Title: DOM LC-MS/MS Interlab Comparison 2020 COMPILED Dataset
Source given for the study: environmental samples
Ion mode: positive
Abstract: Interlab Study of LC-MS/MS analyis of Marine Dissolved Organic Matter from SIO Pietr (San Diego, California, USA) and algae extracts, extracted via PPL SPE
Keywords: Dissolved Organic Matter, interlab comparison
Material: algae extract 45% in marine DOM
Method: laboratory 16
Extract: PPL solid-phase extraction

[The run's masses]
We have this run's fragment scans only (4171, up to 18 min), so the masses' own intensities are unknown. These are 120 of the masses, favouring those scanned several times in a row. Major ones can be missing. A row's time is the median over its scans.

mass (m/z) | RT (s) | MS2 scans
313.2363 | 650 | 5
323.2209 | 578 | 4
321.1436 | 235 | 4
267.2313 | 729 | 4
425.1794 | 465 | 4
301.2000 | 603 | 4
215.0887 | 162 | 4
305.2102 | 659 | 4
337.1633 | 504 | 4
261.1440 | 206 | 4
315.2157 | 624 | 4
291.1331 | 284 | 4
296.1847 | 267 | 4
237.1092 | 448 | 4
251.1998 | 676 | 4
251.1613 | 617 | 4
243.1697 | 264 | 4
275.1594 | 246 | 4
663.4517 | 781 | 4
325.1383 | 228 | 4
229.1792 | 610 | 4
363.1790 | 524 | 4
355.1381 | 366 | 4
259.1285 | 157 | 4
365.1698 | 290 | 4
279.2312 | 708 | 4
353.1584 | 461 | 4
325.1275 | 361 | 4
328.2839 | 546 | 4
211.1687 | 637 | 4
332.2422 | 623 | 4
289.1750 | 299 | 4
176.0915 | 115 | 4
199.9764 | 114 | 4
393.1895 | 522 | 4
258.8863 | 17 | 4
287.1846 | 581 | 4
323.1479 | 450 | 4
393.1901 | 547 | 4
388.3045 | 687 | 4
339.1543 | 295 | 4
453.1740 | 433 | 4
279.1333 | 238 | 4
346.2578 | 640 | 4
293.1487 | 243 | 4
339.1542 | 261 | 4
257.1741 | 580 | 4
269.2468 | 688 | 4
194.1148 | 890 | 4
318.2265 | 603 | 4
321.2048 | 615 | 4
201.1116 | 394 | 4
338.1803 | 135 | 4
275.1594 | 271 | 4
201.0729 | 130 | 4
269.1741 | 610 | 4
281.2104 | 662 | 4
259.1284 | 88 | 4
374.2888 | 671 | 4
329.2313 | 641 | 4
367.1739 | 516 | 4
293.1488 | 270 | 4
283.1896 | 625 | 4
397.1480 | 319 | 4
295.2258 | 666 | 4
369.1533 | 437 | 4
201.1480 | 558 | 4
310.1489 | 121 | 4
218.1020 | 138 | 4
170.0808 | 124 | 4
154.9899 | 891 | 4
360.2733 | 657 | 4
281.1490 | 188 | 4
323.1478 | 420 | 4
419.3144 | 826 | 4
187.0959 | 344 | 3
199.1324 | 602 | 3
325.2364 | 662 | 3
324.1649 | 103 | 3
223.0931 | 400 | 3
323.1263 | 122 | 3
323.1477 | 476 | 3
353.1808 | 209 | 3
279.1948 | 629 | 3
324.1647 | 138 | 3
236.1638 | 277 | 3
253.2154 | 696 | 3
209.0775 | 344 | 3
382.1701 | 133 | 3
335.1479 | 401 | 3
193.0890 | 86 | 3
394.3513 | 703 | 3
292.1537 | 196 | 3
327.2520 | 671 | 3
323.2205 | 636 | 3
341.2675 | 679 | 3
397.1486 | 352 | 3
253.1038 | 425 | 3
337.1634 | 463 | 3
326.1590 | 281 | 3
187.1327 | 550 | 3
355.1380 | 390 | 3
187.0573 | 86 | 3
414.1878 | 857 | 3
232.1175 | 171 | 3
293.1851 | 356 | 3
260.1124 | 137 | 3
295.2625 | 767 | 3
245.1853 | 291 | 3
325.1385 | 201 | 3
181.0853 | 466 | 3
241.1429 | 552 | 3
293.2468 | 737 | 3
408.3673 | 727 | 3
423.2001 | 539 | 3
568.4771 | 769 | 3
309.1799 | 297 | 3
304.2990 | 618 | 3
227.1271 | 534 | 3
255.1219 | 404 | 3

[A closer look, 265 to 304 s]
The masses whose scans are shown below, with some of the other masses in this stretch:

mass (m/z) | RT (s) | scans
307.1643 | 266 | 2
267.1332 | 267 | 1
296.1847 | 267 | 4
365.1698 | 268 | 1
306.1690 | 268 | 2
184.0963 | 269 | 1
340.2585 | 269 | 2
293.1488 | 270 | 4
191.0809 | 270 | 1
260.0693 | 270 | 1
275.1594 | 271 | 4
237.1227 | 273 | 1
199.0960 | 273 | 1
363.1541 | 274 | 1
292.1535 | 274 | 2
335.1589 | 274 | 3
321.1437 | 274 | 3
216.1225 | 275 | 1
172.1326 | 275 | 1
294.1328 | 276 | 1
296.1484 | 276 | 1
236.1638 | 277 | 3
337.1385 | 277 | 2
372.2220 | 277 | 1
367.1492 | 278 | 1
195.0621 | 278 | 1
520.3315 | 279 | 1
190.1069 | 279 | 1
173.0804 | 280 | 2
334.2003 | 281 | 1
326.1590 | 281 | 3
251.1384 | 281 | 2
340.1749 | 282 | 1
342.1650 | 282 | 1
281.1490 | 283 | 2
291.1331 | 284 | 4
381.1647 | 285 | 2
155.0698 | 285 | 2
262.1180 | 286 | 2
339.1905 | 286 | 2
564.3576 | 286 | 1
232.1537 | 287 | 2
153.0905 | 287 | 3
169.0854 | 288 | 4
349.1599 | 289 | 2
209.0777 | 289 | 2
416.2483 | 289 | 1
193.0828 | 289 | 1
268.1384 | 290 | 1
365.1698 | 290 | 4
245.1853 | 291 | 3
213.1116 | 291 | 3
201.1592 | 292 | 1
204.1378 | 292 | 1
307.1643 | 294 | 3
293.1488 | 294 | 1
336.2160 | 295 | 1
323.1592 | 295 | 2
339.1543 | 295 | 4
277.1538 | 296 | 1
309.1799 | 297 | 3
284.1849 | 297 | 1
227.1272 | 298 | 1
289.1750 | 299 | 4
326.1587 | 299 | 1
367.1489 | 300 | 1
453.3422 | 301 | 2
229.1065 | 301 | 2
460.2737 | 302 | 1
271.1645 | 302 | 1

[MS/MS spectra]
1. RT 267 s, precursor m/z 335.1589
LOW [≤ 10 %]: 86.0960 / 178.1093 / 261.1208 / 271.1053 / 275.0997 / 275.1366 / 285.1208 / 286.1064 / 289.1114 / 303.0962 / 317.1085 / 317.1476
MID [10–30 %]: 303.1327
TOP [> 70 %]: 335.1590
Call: Best ion formula, uncertain: C17H23N2O5+. This ion alone may not settle the call. Estimated probability 0.85.
Peak assignments:
m/z 335.1590 C17H23N2O5+ (precursor)
m/z 317.1476 C17H21N2O4+ (loss of H2O)
m/z 303.1327 C16H19N2O4+ (loss of CH4O)
m/z 286.1064 C16H16NO4+
m/z 178.1093 C10H14N2O+•
m/z 86.0960 C5H12N+

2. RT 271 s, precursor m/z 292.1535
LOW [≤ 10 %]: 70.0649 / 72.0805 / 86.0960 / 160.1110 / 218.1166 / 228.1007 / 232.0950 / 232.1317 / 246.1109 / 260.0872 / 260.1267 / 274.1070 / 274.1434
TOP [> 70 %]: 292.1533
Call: Best ion formula, uncertain: C16H22NO4+. Estimated probability 0.60.
Peak assignments:
m/z 292.1533 C16H22NO4+ (precursor)
m/z 274.1434 C16H20NO3+ (loss of H2O)
m/z 260.1267 C15H18NO3+ (loss of CH4O)
m/z 246.1109 C14H16NO3+ (loss of C2H6O)
m/z 232.1317 C14H18NO2+ (loss of C2H4O2)
m/z 232.0950 C13H14NO3+ (loss of C3H8O)
m/z 228.1007 C14H14NO2+
m/z 218.1166 C13H16NO2+ (loss of C3H6O2)
m/z 160.1110 C11H14N+
m/z 86.0960 C5H12N+
m/z 72.0805 C4H10N+
m/z 70.0649 C4H8N+

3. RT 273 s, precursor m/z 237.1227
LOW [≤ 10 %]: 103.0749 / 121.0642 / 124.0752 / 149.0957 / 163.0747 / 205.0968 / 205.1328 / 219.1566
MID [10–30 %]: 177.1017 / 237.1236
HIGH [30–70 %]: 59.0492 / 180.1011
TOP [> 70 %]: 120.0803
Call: [M+H]+ of C12H16N2O3; a weak lead is methyl (2S)-2-[(2-aminoacetyl)amino]-3-phenylpropanoate, COC(=O)C(Cc1ccccc1)NC(=O)CN or something close to it. Estimated probability 0.52.
Peak assignments:
m/z 237.1236 C12H17N2O3+ (precursor)
m/z 205.0968 C11H13N2O2+ (loss of CH4O)
m/z 180.1011 C10H14NO2+ (loss of C2H3NO)
m/z 177.1017 C10H13N2O+ (loss of C2H4O2)
m/z 163.0747 C10H11O2+ (loss of C2H6N2O)
m/z 120.0803 C8H10N+
m/z 103.0749 C5H11O2+
m/z 59.0492 C3H7O+
Candidates for C12H16N2O3 [M+H]+, with the chance of each:
42% methyl (2S)-2-[(2-aminoacetyl)amino]-3-phenylpropanoate, COC(=O)C(Cc1ccccc1)NC(=O)CN
58% other

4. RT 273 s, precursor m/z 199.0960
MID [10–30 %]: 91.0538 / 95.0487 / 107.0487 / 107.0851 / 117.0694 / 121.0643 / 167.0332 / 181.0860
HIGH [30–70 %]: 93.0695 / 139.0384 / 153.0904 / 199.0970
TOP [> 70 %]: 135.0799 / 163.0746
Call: Ion formula C10H15O4+; adduct and structure open. Estimated probability 1.00.
Peak assignments:
m/z 199.0970 C10H15O4+ (precursor)
m/z 181.0860 C10H13O3+ (loss of H2O)
m/z 163.0746 C10H11O2+ (loss of 2 H2O)
m/z 153.0904 C9H13O2+ (loss of CH2O2)
m/z 139.0384 C7H7O3+ (loss of C3H8O)
m/z 135.0799 C9H11O+ (loss of CH2O2 + H2O)
m/z 121.0643 C8H9O+ (loss of C2H6O3)
m/z 117.0694 C9H9+
m/z 107.0851 C8H11+ (loss of C2H4O4)
m/z 107.0487 C7H7O+ (loss of C3H8O3)
m/z 95.0487 C6H7O+
m/z 93.0695 C7H9+
m/z 91.0538 C7H7+

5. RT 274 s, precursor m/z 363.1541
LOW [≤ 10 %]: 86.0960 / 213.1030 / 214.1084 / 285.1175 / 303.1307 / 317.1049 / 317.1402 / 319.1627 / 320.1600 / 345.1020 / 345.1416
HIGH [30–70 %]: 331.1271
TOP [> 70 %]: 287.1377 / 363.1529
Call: C18H23N2O6+; most likely C18H22N2O6 as [M+H]+. No structure assigned. Estimated probability 0.89.
Peak assignments:
m/z 363.1529 C18H23N2O6+ (precursor)
m/z 331.1271 C17H19N2O5+ (loss of CH4O)
m/z 287.1377 C16H19N2O3+ (loss of C2H4O3)
m/z 86.0960 C5H12N+

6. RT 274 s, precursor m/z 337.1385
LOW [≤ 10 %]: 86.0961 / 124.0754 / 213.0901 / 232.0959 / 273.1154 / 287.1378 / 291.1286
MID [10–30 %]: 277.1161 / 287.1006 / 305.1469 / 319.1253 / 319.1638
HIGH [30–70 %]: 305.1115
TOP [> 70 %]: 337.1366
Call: Ion formula C16H21N2O6+; adduct and structure open. Estimated probability 0.99.
Peak assignments:
m/z 337.1366 C16H21N2O6+ (precursor)
m/z 305.1115 C15H17N2O5+ (loss of CH4O)
m/z 287.1006 C15H15N2O4+
m/z 232.0959 C13H14NO3+
m/z 213.0901 C14H13O2+
m/z 124.0754 C7H10NO+
m/z 86.0961 C5H12N+

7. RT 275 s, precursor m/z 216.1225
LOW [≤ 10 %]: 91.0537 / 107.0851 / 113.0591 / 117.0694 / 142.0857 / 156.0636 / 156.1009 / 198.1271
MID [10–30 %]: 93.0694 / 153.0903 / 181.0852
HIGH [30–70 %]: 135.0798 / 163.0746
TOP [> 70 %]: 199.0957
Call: C10H18NO4+; most likely C10H14O4 as [M+NH4]+. No structure assigned. Estimated probability 0.94.
Peak assignments:
m/z 199.0957 C10H15O4+ (loss of NH3)
m/z 181.0852 C10H13O3+ (loss of H2O + NH3)
m/z 163.0746 C10H11O2+ (loss of 2 H2O + NH3)
m/z 153.0903 C9H13O2+ (loss of CH5NO2)
m/z 135.0798 C9H11O+
m/z 117.0694 C9H9+
m/z 93.0694 C7H9+
m/z 91.0537 C7H7+
Candidates for C10H14O4 [M+NH4]+, with the chance of each:
5% 5-[2-(5-oxooxolan-2-yl)ethyl]oxolan-2-one, O=C1CCC(CCC2CCC(=O)O2)O1
5% 5-methyl-5-[(5-oxooxolan-2-yl)methyl]oxolan-2-one, CC1(CC2CCC(=O)O2)CCC(=O)O1
90% other

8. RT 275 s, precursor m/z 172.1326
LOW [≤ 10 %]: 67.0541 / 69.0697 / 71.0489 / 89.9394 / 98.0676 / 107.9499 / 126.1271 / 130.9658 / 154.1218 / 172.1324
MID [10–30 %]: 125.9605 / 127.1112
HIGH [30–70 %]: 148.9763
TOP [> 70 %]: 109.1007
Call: Ion formula C9H18NO2+; adduct and structure open. Estimated probability 1.00.
Peak assignments:
m/z 172.1324 C9H18NO2+ (precursor)
m/z 127.1112 C8H15O+ (loss of CH3NO)
m/z 109.1007 C8H13+ (loss of CH5NO2)
m/z 69.0697 C5H9+

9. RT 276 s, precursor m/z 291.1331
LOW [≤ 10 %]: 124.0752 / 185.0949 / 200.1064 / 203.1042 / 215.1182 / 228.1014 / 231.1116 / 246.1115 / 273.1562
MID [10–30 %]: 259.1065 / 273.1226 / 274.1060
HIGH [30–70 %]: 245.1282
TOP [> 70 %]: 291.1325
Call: Ion formula C15H19N2O4+; adduct and structure open. Estimated probability 1.00.
Peak assignments:
m/z 291.1325 C15H19N2O4+ (precursor)
m/z 274.1060 C15H16NO4+ (loss of NH3)
m/z 273.1226 C15H17N2O3+ (loss of H2O)
m/z 259.1065 C14H15N2O3+ (loss of CH4O)
m/z 246.1115 C14H16NO3+ (loss of CH3NO)
m/z 245.1282 C14H17N2O2+ (loss of CH2O2)
m/z 231.1116 C13H15N2O2+ (loss of C2H4O2)
m/z 228.1014 C14H14NO2+ (loss of CH5NO2)
m/z 200.1064 C13H14NO+ (loss of C2H5NO3)
m/z 185.0949 C13H13O+
m/z 124.0752 C7H10NO+

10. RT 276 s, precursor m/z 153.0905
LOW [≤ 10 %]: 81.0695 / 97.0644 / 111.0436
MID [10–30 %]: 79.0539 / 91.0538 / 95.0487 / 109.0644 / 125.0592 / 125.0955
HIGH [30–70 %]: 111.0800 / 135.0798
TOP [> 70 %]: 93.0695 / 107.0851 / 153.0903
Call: Ion formula C9H13O2+; adduct and structure open. Estimated probability 1.00.
Peak assignments:
m/z 153.0903 C9H13O2+ (precursor)
m/z 135.0798 C9H11O+ (loss of H2O)
m/z 125.0955 C8H13O+ (loss of CO)
m/z 125.0592 C7H9O2+ (loss of C2H4)
m/z 111.0800 C7H11O+ (loss of C2H2O)
m/z 111.0436 C6H7O2+ (loss of C3H6)
m/z 109.0644 C7H9O+ (loss of C2H4O)
m/z 107.0851 C8H11+ (loss of CH2O2)
m/z 97.0644 C6H9O+ (loss of C3H4O)
m/z 95.0487 C6H7O+ (loss of C3H6O)
m/z 93.0695 C7H9+ (loss of C2H4O2)
m/z 91.0538 C7H7+ (loss of C2H6O2)
m/z 81.0695 C6H9+ (loss of C3H4O2)
m/z 79.0539 C6H7+ (loss of C3H6O2)

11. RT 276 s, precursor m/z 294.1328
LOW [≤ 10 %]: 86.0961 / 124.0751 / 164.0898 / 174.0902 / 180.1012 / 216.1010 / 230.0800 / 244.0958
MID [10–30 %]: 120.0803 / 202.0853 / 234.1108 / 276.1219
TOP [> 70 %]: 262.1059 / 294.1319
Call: C15H20NO5+; most likely C15H19NO5 as [M+H]+. No structure assigned. Estimated probability 0.88.
Peak assignments:
m/z 294.1319 C15H20NO5+ (precursor)
m/z 276.1219 C15H18NO4+ (loss of H2O)
m/z 262.1059 C14H16NO4+ (loss of CH4O)
m/z 244.0958 C14H14NO3+
m/z 234.1108 C13H16NO3+ (loss of C2H4O2)
m/z 230.0800 C13H12NO3+
m/z 216.1010 C13H14NO2+ (loss of C2H6O3)
m/z 202.0853 C12H12NO2+ (loss of C3H8O3)
m/z 180.1012 C10H14NO2+
m/z 174.0902 C11H12NO+
m/z 124.0751 C7H10NO+
m/z 120.0803 C8H10N+
m/z 86.0961 C5H12N+

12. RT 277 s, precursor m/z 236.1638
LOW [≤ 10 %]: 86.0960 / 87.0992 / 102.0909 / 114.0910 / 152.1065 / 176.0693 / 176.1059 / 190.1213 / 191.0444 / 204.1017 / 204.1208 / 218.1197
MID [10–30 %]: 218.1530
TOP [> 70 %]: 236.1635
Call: Ion formula C14H22NO2+; adduct and structure open. Estimated probability 1.00.
Peak assignments:
m/z 236.1635 C14H22NO2+ (precursor)
m/z 218.1530 C14H20NO+ (loss of H2O)
m/z 190.1213 C12H16NO+ (loss of C2H6O)
m/z 176.1059 C11H14NO+ (loss of C3H8O)
m/z 152.1065 C9H14NO+ (loss of C5H8O)
m/z 114.0910 C6H12NO+
m/z 102.0909 C5H12NO+
m/z 86.0960 C5H12N+

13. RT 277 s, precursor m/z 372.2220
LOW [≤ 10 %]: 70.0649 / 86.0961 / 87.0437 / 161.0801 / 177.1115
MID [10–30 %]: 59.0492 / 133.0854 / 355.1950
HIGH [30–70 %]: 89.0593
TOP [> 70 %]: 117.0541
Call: [M+NH4]+ of C15H30O9, probably COC(=O)COCCOCCOCCOCCOCCOCCO. Estimated probability 0.73.
Peak assignments:
m/z 355.1950 C15H31O9+ (loss of NH3)
m/z 177.1115 C8H17O4+ (piece *CCOCCOCCOCCO)
m/z 161.0801 C7H13O4+
m/z 133.0854 C6H13O3+ (piece *CCOCCOCCO)
m/z 117.0541 C5H9O3+
m/z 89.0593 C4H9O2+ (piece *CCOCCO)
m/z 59.0492 C3H7O+
Candidates for C15H30O9 [M+NH4]+, with the chance of each:
73% COC(=O)COCCOCCOCCOCCOCCOCCO
5% O=C(O)CCOCCOCCOCCOCCOCCOCCO
22% other

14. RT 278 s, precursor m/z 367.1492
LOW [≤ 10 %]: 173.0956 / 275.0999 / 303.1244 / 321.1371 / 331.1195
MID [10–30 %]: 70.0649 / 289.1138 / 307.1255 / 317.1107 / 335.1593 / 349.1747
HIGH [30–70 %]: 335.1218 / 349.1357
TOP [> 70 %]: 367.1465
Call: Best ion formula, uncertain: C17H23N2O7+. This ion alone may not settle the call. Estimated probability 0.77.
Peak assignments:
m/z 367.1465 C17H23N2O7+ (precursor)
m/z 335.1218 C16H19N2O6+ (loss of CH4O)
m/z 289.1138 C12H19NO7+•
m/z 275.0999 C11H17NO7+•
m/z 173.0956 C12H13O+
m/z 70.0649 C4H8N+

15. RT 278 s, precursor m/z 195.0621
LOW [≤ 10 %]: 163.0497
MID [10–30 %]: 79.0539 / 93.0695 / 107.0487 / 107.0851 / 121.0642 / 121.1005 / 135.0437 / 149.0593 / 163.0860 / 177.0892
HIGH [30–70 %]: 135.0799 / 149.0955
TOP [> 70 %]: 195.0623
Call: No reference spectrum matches. Formula: undetermined. Low-mass fragments fit 93.0695 C7H9+, 79.0539 C6H7+.

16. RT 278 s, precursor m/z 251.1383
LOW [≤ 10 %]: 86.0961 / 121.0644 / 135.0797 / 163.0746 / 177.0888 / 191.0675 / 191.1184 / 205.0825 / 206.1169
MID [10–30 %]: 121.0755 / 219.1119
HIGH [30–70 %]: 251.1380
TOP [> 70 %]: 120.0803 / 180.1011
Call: [M+H]+ of C13H18N2O3; a weak lead is COC(=O)C(Cc1ccccc1)NC(=O)C(C)N or something close to it. Estimated probability 0.50. Likely class: Carboxylic acids and derivatives.
Peak assignments:
m/z 251.1380 C13H19N2O3+ (precursor)
m/z 219.1119 C12H15N2O2+ (loss of CH4O)
m/z 180.1011 C10H14NO2+ (loss of C3H5NO)
m/z 163.0746 C10H11O2+ (loss of C3H8N2O)
m/z 121.0755 C7H9N2+
m/z 121.0644 C8H9O+
m/z 120.0803 C8H10N+

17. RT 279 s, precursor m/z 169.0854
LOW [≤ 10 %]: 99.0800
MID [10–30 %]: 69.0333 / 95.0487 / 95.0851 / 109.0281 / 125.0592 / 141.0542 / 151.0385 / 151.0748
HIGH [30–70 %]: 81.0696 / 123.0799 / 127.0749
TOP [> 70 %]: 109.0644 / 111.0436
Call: Ion formula C9H13O3+; adduct and structure open. Estimated probability 1.00.
Peak assignments:
m/z 151.0748 C9H11O2+ (loss of H2O)
m/z 141.0542 C7H9O3+ (loss of C2H4)
m/z 127.0749 C7H11O2+ (loss of C2H2O)
m/z 125.0592 C7H9O2+ (loss of C2H4O)
m/z 123.0799 C8H11O+ (loss of CH2O2)
m/z 111.0436 C6H7O2+ (loss of C3H6O)
m/z 109.0644 C7H9O+ (loss of C2H4O2)
m/z 109.0281 C6H5O2+ (loss of C3H8O)
m/z 99.0800 C6H11O+ (loss of C3H2O2)
m/z 95.0851 C7H11+ (loss of C2H2O3)
m/z 95.0487 C6H7O+ (loss of C3H6O2)
m/z 81.0696 C6H9+ (loss of C3H4O3)
m/z 69.0333 C4H5O+

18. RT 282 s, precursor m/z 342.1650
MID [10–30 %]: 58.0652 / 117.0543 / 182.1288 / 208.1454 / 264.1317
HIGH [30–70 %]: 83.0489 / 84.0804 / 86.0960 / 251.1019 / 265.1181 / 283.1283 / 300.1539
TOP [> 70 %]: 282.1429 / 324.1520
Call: C15H24N3O6+; most likely C15H23N3O6 as [M+H]+. No structure assigned. Estimated probability 0.90.
Peak assignments:
m/z 300.1539 C13H22N3O5+ (loss of C2H2O)
m/z 283.1283 C13H19N2O5+ (loss of C2H5NO)
m/z 282.1429 C13H20N3O4+ (loss of C2H4O2)
m/z 265.1181 C13H17N2O4+ (loss of C2H7NO2)
m/z 251.1019 C12H15N2O4+ (loss of C3H9NO2)
m/z 208.1454 C13H20O2+•
m/z 182.1288 C9H16N3O+
m/z 117.0543 C5H9O3+
m/z 86.0960 C5H12N+
m/z 84.0804 C5H10N+
m/z 83.0489 C5H7O+
m/z 58.0652 C3H8N+

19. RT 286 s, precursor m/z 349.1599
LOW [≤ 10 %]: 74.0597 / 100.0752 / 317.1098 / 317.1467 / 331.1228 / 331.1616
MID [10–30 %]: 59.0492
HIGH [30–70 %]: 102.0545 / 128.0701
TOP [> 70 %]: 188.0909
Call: Best ion formula, uncertain: C14H25N2O8+. Estimated probability 0.65. Likely class: Carboxylic acids and derivatives.
Peak assignments:
m/z 188.0909 C8H14NO4+
m/z 128.0701 C6H10NO2+
m/z 102.0545 C4H8NO2+
m/z 100.0752 C5H10NO+
m/z 59.0492 C3H7O+
Candidates for C14H24N2O8 [M+H]+, with the chance of each:
10% O=C(O)CCN(CCC(=O)O)CCN(CCC(=O)O)CCC(=O)O
7% COC(=O)CN(CCN(CC(=O)OC)CC(=O)OC)CC(=O)OC
83% other

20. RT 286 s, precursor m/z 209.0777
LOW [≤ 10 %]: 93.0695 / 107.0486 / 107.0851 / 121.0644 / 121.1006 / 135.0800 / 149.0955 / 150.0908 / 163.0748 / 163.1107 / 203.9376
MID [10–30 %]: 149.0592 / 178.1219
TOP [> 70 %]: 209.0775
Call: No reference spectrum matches. Formula: undetermined. Low-mass fragments fit 107.0851 C8H11+, 93.0695 C7H9+.

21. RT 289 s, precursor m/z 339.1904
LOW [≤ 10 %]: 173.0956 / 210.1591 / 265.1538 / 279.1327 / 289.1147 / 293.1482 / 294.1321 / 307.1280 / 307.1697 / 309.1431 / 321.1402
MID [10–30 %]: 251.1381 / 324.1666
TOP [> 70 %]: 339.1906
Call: Best ion formula, uncertain: C17H27N2O5+. Estimated probability 0.79.
Peak assignments:
m/z 339.1906 C17H27N2O5+ (precursor)
m/z 324.1666 C16H24N2O5+•
m/z 309.1431 C15H21N2O5+ (loss of C2H6)
m/z 294.1321 C15H20NO5+ (loss of C2H7N)
m/z 293.1482 C15H21N2O4+ (loss of C2H6O)
m/z 279.1327 C14H19N2O4+ (loss of C3H8O)
m/z 265.1538 C14H21N2O3+ (loss of C3H6O2)
m/z 251.1381 C13H19N2O3+ (loss of C4H8O2)
m/z 173.0956 C12H13O+

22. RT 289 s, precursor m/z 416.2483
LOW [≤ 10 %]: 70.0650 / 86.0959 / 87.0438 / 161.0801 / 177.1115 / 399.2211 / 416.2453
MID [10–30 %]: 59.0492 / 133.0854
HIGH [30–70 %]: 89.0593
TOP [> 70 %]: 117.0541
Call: [M+NH4]+ of C17H34O10, probably COC(=O)COCCOCCOCCOCCOCCOCCOCCO. Estimated probability 0.70.
Peak assignments:
m/z 416.2453 C17H38NO10+ (precursor)
m/z 399.2211 C17H35O10+ (loss of NH3)
m/z 177.1115 C8H17O4+ (piece *CCOCCOCCOCCO)
m/z 161.0801 C7H13O4+
m/z 133.0854 C6H13O3+ (piece *CCOCCOCCO)
m/z 117.0541 C5H9O3+
m/z 89.0593 C4H9O2+ (piece *CCOCCO)
m/z 59.0492 C3H7O+
Candidates for C17H34O10 [M+NH4]+, with the chance of each:
70% COC(=O)COCCOCCOCCOCCOCCOCCOCCO
4% O=C(O)CCOCCOCCOCCOCCOCCOCCOCCO
26% other

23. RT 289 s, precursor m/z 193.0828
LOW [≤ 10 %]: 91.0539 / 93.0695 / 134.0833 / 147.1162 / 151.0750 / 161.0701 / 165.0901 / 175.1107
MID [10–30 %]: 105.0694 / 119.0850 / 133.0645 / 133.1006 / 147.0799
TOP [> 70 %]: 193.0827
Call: C9H14NaO3+; most likely C9H14O3 as [M+Na]+. No structure assigned. Estimated probability 0.77.
Peak assignments:
m/z 193.0827 C9H14NaO3+ (precursor)
m/z 151.0750 C9H11O2+
m/z 133.0645 C9H9O+
m/z 119.0850 C9H11+
m/z 105.0694 C8H9+
m/z 93.0695 C7H9+
m/z 91.0539 C7H7+

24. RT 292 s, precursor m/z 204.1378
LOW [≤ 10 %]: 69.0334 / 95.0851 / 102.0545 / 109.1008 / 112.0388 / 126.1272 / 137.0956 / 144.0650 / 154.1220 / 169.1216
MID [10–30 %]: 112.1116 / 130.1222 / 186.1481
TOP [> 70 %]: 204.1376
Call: Best ion formula, uncertain: C13H18NO+. May be an in-source fragment.

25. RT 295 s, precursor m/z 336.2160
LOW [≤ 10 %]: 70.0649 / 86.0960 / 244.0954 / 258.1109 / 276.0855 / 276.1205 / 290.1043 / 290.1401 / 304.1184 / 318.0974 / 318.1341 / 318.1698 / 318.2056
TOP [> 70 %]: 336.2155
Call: Best ion formula, uncertain: C19H30NO4+.

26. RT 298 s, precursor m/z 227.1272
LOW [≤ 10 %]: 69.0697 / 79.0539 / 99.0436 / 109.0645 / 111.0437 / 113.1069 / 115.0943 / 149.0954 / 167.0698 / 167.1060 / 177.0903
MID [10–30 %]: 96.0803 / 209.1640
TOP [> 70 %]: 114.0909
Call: Ion formula C12H19O4+; adduct and structure open. A better scan would help confirm this. Some main peaks are unassigned, so the spectrum may be mixed.

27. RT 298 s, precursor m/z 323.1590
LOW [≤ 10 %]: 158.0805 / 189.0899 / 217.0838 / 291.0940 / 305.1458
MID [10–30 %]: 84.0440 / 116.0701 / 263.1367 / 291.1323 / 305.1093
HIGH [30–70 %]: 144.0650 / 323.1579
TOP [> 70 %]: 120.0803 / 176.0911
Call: [M+H]+ of C16H22N2O5; a weak lead is COC(=O)CCC(NC(=O)C(N)Cc1ccccc1)C(=O)OC or something close to it. Estimated probability 0.52.
Peak assignments:
m/z 323.1579 C16H23N2O5+ (precursor)
m/z 291.1323 C15H19N2O4+ (loss of CH4O)
m/z 189.0899 C12H13O2+
m/z 176.0911 C7H14NO4+
m/z 158.0805 C7H12NO3+
m/z 144.0650 C6H10NO3+
m/z 120.0803 C8H10N+
m/z 116.0701 C5H10NO2+
m/z 84.0440 C4H6NO+
Candidates for C16H22N2O5 [M+H]+, with the chance of each:
41% COC(=O)CCC(NC(=O)C(N)Cc1ccccc1)C(=O)OC
59% other

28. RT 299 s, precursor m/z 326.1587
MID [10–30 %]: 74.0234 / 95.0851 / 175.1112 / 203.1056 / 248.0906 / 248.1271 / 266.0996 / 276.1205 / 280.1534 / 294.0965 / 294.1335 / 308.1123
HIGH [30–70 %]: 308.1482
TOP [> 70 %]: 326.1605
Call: C16H24NO6+; most likely C16H23NO6 as [M+H]+. No structure assigned. Estimated probability 0.90.
Peak assignments:
m/z 326.1605 C16H24NO6+ (precursor)
m/z 308.1482 C16H22NO5+ (loss of H2O)
m/z 280.1534 C15H22NO4+ (loss of CH2O2)
m/z 248.1271 C14H18NO3+ (loss of C2H6O3)
m/z 248.0906 C13H14NO4+
m/z 203.1056 C13H15O2+
m/z 175.1112 C12H15O+
m/z 95.0851 C7H11+
m/z 74.0234 C2H4NO2+

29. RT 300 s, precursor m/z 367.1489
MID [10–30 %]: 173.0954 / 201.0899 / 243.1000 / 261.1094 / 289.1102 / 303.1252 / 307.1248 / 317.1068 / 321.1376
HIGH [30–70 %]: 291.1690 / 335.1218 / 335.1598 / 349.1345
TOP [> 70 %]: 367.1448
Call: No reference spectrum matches. Formula: undetermined. Neutral losses: CH4O to 335.1218.

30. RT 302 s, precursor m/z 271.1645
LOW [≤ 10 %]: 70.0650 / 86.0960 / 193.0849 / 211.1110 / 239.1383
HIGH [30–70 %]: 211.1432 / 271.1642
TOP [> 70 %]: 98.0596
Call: Best ion formula, uncertain: C13H23N2O4+. Estimated probability 0.82.
Peak assignments:
m/z 271.1642 C13H23N2O4+ (precursor)
m/z 211.1432 C11H19N2O2+ (loss of C2H4O2)
m/z 98.0596 C5H8NO+
m/z 86.0960 C5H12N+

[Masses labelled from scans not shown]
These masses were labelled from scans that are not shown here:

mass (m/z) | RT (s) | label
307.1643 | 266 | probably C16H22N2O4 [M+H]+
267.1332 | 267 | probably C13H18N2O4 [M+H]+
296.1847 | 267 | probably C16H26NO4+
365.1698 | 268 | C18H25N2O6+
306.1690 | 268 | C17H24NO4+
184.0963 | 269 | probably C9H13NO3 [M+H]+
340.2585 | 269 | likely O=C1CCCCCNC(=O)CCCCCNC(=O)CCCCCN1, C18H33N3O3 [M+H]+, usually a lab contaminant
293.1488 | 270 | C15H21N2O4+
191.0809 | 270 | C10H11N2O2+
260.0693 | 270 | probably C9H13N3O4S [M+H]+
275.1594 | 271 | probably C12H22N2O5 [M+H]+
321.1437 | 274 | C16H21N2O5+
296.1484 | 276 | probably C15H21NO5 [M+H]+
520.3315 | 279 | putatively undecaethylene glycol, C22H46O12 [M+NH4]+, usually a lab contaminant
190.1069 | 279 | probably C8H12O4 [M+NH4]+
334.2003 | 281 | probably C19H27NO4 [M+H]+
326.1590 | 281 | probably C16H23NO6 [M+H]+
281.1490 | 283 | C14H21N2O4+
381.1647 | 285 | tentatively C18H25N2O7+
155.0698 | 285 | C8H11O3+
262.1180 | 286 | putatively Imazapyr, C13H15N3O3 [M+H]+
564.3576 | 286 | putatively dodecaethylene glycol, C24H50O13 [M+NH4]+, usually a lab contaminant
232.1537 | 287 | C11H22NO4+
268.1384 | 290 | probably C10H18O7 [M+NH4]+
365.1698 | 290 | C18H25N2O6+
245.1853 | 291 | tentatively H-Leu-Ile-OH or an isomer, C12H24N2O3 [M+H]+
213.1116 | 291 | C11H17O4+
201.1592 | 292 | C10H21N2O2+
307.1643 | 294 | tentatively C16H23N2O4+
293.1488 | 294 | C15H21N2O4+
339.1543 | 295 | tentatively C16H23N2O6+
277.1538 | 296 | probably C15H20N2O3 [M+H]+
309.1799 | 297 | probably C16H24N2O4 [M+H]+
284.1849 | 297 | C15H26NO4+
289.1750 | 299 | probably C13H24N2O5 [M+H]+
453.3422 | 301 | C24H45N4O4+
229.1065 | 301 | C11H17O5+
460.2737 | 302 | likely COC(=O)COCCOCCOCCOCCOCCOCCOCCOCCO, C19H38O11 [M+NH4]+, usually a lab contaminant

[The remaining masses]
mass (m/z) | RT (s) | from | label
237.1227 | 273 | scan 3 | tentatively methyl (2S)-2-[(2-aminoacetyl)amino]-3-phenylpropanoate or an isomer, C12H16N2O3 [M+H]+
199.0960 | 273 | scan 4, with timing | probably [M+H]+ of the molecule that gives 216.1225 (C10H14O4)
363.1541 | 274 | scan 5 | probably C18H22N2O6 [M+H]+
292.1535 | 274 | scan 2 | tentatively C16H22NO4+
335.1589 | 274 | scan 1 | tentatively C17H23N2O5+
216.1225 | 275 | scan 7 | probably C10H14O4 [M+NH4]+
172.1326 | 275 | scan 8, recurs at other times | C9H18NO2+ (perhaps background, or a peak's tail)
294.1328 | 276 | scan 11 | probably C15H19NO5 [M+H]+
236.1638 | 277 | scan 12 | C14H22NO2+
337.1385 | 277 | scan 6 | C16H21N2O6+
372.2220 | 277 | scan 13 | likely COC(=O)COCCOCCOCCOCCOCCOCCO, C15H30O9 [M+NH4]+, usually a lab contaminant
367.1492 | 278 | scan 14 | tentatively C17H23N2O7+
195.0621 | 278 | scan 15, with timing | probably [M+Na]+ of the molecule that gives 190.1069 (C8H12O4)
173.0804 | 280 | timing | probably [M+H]+ of the molecule that gives 190.1069 (C8H12O4)
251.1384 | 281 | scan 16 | tentatively COC(=O)C(Cc1ccccc1)NC(=O)C(C)N or an isomer, C13H18N2O3 [M+H]+
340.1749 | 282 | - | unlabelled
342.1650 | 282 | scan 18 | probably C15H23N3O6 [M+H]+
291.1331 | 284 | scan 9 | C15H19N2O4+
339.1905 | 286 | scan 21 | tentatively C17H27N2O5+
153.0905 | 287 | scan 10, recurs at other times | C9H13O2+ (perhaps background, or a peak's tail)
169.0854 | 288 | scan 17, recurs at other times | C9H13O3+ (perhaps background, or a peak's tail)
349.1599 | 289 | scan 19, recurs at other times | tentatively C14H25N2O8+ (perhaps background, or a peak's tail)
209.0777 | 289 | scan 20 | unlabelled
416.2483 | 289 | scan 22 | likely COC(=O)COCCOCCOCCOCCOCCOCCOCCO, C17H34O10 [M+NH4]+, usually a lab contaminant
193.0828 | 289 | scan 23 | probably C9H14O3 [M+Na]+
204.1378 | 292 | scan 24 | tentatively C13H18NO+
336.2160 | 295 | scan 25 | tentatively C19H30NO4+
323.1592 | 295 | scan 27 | tentatively COC(=O)CCC(NC(=O)C(N)Cc1ccccc1)C(=O)OC or an isomer, C16H22N2O5 [M+H]+
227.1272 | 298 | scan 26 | probably C12H19O4+ (the spectrum may be mixed)
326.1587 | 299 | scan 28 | probably C16H23NO6 [M+H]+
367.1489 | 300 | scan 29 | unlabelled
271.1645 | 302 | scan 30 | tentatively C13H23N2O4+

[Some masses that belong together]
- At 275 s, 2 masses probably come from one molecule, C10H14O4: 216.1225 [M+NH4]+ and 199.0960 [M+H]+.
- At 279 s, 3 masses probably come from one molecule, C8H12O4: 190.1069 [M+NH4]+, 173.0804 [M+H]+ and 195.0621 [M+Na]+.